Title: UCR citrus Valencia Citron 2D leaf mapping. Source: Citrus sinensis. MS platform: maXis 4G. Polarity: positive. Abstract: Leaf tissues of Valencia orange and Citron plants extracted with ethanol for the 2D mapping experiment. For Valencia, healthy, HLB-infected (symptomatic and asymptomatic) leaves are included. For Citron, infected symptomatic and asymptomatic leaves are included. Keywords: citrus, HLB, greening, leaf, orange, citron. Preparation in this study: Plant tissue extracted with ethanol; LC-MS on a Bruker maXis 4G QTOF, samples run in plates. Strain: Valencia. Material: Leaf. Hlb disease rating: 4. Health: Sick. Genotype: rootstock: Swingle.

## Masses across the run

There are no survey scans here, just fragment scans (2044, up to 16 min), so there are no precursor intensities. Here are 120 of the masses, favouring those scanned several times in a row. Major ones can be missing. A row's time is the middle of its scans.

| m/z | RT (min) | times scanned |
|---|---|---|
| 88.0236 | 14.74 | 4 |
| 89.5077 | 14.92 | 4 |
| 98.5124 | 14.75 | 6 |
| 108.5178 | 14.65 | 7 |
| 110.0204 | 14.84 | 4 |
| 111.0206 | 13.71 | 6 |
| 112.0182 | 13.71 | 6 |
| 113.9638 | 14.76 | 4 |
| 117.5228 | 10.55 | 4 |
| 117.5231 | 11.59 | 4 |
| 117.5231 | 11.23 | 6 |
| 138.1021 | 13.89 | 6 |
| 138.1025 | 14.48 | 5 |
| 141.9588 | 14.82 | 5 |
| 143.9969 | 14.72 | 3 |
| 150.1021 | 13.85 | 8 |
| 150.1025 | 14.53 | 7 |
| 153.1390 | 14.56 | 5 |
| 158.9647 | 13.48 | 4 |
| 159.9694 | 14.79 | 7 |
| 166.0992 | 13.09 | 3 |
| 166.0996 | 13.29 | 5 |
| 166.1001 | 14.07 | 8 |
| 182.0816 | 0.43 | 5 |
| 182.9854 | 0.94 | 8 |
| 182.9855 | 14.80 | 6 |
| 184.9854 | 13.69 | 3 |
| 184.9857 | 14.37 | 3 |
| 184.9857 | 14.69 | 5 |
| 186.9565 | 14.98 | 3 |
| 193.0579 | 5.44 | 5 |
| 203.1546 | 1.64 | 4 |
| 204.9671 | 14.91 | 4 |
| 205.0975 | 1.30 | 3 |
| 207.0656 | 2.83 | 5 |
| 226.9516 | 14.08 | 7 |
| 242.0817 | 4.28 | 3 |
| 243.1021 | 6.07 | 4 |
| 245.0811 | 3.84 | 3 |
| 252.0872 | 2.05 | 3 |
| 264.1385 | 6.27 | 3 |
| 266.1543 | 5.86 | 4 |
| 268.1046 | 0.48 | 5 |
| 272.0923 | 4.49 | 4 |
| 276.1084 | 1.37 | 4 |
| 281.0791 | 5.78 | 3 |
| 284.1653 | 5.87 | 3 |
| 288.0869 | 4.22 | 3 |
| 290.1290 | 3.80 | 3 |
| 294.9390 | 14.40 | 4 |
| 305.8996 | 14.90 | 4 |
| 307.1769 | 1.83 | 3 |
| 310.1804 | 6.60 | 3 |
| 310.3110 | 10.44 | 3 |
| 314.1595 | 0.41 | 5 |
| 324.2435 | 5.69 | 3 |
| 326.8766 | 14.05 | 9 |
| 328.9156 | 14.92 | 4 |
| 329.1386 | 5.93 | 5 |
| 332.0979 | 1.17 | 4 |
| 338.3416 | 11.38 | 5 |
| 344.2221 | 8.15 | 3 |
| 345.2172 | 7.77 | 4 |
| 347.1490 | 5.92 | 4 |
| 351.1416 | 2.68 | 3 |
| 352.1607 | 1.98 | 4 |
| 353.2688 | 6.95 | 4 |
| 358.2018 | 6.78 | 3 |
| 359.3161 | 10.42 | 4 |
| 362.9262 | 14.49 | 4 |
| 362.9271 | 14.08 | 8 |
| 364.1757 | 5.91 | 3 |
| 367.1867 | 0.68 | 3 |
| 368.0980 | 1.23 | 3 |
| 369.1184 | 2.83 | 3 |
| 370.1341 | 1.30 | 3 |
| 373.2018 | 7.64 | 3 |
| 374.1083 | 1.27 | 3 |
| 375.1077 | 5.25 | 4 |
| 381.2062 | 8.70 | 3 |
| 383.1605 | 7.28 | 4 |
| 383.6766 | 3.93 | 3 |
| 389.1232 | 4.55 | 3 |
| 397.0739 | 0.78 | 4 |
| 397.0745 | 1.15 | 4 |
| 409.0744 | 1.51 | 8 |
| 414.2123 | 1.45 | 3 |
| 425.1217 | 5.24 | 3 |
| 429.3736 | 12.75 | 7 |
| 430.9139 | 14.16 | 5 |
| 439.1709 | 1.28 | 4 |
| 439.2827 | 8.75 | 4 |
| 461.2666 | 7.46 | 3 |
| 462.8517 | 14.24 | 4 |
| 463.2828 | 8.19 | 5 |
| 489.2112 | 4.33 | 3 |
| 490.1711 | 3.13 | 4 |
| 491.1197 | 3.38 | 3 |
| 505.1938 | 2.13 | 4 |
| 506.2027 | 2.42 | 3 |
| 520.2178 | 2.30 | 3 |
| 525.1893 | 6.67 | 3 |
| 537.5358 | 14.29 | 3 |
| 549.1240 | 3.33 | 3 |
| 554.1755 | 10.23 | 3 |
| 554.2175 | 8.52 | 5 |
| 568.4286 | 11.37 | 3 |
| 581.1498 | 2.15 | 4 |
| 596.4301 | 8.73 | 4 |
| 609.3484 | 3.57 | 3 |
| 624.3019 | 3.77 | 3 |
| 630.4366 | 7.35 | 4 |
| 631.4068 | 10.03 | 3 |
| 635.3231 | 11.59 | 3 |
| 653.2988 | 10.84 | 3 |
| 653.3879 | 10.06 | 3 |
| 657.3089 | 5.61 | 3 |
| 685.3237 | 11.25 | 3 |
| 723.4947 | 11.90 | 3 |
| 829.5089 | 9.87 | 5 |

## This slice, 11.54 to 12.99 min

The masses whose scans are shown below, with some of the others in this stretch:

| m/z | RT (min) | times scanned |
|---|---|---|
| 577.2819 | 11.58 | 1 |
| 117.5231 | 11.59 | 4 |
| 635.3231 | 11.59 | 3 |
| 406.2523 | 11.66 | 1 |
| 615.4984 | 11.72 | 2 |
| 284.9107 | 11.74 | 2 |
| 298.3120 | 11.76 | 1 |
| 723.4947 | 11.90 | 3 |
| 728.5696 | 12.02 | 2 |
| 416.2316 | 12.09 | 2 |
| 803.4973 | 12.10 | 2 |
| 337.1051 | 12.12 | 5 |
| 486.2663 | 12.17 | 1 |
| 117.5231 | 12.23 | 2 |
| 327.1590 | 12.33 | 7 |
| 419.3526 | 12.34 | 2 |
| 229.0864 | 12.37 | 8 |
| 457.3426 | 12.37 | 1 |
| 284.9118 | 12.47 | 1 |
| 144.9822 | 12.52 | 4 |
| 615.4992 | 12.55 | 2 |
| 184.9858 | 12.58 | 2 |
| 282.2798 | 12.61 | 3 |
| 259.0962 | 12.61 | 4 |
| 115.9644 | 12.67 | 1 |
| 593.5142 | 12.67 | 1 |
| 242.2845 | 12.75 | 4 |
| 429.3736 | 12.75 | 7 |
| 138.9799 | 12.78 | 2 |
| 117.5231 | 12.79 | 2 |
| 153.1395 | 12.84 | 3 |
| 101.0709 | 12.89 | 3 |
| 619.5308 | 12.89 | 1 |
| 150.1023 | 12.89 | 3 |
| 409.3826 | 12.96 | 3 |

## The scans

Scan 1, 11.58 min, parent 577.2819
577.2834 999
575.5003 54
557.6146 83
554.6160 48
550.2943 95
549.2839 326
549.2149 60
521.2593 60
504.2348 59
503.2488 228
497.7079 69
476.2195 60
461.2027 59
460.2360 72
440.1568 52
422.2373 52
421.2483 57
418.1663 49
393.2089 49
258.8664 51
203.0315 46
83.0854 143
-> By mass alone: 83.0854 C6H11+.

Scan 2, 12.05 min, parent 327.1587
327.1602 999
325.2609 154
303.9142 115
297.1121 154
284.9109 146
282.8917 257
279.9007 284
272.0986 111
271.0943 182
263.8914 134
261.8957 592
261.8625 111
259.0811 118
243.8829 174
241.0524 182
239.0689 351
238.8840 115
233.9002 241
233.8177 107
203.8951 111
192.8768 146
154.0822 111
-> Tentative composition C20H23O4+. A better scan would help confirm this. Much of the strong signal is not assigned to this ion.

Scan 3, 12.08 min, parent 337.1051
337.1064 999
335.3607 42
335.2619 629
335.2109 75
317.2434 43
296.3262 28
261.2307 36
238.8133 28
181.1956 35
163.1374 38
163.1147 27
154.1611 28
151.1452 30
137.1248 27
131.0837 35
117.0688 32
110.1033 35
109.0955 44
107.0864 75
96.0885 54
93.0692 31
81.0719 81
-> Tentative composition C18H18NaO5+. A better scan would help confirm this.

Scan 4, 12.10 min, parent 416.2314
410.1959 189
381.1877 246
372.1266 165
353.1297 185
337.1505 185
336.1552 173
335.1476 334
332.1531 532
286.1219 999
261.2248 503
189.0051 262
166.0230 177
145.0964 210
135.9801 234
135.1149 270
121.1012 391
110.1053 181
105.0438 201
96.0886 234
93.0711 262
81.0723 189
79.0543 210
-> By mass alone: 121.1012 C9H13+, 79.0543 C6H7+.

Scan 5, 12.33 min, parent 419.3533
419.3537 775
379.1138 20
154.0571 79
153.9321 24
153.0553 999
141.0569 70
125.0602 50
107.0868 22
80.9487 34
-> Tentative composition C27H47O3+. A better scan would help confirm this.
Peak assignments:
  125.0602 C7H9O2+
  153.0553 C8H9O3+
  419.3537 C27H47O3+ precursor

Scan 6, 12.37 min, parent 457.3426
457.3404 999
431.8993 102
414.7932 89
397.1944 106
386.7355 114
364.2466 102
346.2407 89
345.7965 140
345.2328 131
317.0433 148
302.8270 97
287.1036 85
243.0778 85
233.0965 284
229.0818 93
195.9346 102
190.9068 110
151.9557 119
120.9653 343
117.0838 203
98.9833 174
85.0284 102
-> Tentative composition C24H51NaO4P+.

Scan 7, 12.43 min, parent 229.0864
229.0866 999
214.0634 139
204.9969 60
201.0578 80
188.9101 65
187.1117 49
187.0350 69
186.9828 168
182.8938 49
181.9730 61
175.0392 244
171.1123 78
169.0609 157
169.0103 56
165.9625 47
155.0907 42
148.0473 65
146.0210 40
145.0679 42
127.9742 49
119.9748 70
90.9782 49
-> Ion formula C14H13O3+; adduct and structure open.

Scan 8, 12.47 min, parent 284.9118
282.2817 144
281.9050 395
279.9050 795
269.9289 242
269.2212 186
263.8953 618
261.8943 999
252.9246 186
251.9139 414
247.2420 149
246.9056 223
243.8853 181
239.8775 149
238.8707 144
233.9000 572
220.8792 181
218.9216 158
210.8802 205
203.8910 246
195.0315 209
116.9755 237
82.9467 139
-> Reads as inorganic or metal-containing ion.

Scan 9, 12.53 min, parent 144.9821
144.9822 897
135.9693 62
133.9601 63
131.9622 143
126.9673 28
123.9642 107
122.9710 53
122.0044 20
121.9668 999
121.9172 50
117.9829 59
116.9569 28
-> Reads as inorganic or metal-containing ion.

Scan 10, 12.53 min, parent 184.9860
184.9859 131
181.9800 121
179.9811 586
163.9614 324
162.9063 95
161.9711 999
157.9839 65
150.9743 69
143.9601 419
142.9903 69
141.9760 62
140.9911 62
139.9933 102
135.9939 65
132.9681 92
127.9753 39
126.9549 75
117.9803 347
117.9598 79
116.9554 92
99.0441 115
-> Reads as inorganic or metal-containing ion.

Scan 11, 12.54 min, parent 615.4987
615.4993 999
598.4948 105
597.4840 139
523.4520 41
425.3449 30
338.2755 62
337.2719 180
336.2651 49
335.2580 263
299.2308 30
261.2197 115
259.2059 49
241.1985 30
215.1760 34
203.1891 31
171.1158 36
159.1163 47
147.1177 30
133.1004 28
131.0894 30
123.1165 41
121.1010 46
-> Likely formula C39H66O5 ([M+H]+, ion C39H67O5+).

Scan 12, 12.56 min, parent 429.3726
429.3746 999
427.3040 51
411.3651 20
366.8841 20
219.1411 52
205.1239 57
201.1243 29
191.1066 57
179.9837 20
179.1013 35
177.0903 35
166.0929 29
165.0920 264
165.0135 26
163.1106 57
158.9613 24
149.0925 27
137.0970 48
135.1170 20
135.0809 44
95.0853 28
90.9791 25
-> Ion formula C29H49O2+; adduct and structure open.
Peak assignments:
  95.0853 C7H11+
  135.0809 C9H11O+
  135.1170 C10H15+
  137.0970 C9H13O+
  165.0920 C10H13O2+
  191.1066 C12H15O2+
  429.3746 C29H49O2+ precursor

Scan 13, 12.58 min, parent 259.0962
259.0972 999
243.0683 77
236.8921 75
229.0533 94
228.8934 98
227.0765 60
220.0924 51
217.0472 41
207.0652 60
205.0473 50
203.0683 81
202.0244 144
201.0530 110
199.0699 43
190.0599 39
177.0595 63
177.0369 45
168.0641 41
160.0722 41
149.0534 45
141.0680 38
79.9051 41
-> Ion formula C15H15O4+; adduct and structure open. A better scan would help confirm this.

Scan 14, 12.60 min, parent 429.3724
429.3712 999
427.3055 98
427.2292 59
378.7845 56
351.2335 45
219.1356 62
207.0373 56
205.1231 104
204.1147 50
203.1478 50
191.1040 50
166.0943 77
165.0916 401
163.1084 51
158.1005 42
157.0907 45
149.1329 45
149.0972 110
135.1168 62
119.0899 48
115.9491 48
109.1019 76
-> Tentative composition C29H49O2+.

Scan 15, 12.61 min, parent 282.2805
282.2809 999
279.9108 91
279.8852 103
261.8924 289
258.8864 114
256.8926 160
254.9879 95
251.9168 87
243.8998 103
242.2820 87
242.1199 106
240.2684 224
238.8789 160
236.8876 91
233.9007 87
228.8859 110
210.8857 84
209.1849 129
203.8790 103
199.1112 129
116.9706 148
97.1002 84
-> Tentative composition C18H36NO+. A better scan would help confirm this. Much of the strong signal is not assigned to this ion.

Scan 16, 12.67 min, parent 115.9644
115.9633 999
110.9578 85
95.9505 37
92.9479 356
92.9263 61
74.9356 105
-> Reads as inorganic or metal-containing ion.

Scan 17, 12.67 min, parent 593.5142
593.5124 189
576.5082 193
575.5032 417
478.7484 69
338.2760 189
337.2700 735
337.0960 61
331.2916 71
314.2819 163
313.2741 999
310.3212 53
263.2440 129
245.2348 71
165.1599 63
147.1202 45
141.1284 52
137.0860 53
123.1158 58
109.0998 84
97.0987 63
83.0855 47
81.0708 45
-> Likely formula C37H68O5 ([M+H]+, ion C37H69O5+). A better scan would help confirm this.
Peak assignments:
  81.0708 C6H9+
  83.0855 C6H11+
  141.1284 C9H17O+
  313.2741 C19H37O3+
  575.5032 C37H67O4+ (H2O lost)
  593.5124 C37H69O5+ precursor

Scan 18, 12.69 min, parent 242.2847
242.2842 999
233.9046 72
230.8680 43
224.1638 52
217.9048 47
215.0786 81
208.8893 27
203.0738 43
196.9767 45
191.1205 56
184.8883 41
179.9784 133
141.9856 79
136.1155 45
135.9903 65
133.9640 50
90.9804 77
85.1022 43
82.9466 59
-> Tentative composition C16H36N+.

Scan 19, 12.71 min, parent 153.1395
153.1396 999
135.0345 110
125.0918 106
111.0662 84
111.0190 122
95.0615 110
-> Tentative composition C9H17N2+. A better scan would help confirm this.

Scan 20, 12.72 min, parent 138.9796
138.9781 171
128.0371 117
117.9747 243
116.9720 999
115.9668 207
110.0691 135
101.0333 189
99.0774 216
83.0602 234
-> Reads as inorganic or metal-containing ion. A better scan would help confirm this.

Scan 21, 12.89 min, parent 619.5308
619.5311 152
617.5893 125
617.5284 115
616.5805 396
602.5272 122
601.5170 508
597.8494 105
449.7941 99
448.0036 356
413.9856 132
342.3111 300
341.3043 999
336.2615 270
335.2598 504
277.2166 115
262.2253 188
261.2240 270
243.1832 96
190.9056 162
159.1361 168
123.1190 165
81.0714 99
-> Ion formula C39H71O5+; adduct and structure open.

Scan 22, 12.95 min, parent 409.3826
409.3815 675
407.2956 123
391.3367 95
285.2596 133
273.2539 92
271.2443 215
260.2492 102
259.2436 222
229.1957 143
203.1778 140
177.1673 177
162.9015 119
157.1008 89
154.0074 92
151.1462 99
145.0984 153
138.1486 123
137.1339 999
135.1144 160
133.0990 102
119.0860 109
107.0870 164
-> Ion formula C30H49+; adduct and structure open. A better scan would help confirm this.

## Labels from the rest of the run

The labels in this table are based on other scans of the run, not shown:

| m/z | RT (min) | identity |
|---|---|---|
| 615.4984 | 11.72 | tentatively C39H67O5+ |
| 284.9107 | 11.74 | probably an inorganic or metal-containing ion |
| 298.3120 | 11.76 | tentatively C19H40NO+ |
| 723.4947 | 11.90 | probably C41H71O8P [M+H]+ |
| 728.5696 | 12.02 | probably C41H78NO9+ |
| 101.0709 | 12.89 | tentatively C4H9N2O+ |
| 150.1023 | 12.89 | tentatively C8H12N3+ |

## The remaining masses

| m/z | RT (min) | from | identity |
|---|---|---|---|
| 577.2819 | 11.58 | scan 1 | unassigned |
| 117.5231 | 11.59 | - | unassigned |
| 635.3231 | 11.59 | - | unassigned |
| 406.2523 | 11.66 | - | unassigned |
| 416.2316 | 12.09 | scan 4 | unassigned |
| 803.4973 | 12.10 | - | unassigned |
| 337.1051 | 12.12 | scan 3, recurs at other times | tentatively C18H18NaO5+ (perhaps background, or a peak's tail) |
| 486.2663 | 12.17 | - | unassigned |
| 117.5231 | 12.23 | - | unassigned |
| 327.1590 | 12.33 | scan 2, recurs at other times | tentatively C20H23O4+ (the spectrum may be mixed) (perhaps background, or a peak's tail) |
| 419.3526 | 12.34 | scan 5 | tentatively C27H47O3+ |
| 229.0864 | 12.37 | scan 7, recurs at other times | probably C14H13O3+ (perhaps background, or a peak's tail) |
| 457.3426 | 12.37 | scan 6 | tentatively C24H51NaO4P+ |
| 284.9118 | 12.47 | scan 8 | probably an inorganic or metal-containing ion |
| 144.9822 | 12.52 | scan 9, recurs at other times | probably an inorganic or metal-containing ion (perhaps background, or a peak's tail) |
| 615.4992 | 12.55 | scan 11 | probably C39H66O5 [M+H]+ |
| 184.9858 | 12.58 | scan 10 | probably an inorganic or metal-containing ion |
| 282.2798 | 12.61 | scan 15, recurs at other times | tentatively C18H36NO+ (the spectrum may be mixed) (perhaps background, or a peak's tail) |
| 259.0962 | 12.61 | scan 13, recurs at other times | probably C15H15O4+ (perhaps background, or a peak's tail) |
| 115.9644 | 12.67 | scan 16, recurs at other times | probably an inorganic or metal-containing ion (perhaps background, or a peak's tail) |
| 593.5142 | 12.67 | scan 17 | probably C37H68O5 [M+H]+ |
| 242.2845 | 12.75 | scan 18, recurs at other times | tentatively C16H36N+ (perhaps background, or a peak's tail) |
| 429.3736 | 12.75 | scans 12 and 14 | C29H49O2+ |
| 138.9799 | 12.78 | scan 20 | probably an inorganic or metal-containing ion |
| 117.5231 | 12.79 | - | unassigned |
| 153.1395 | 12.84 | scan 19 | tentatively C9H17N2+ |
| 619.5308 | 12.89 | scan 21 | probably C39H71O5+ |
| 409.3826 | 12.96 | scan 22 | probably C30H49+ |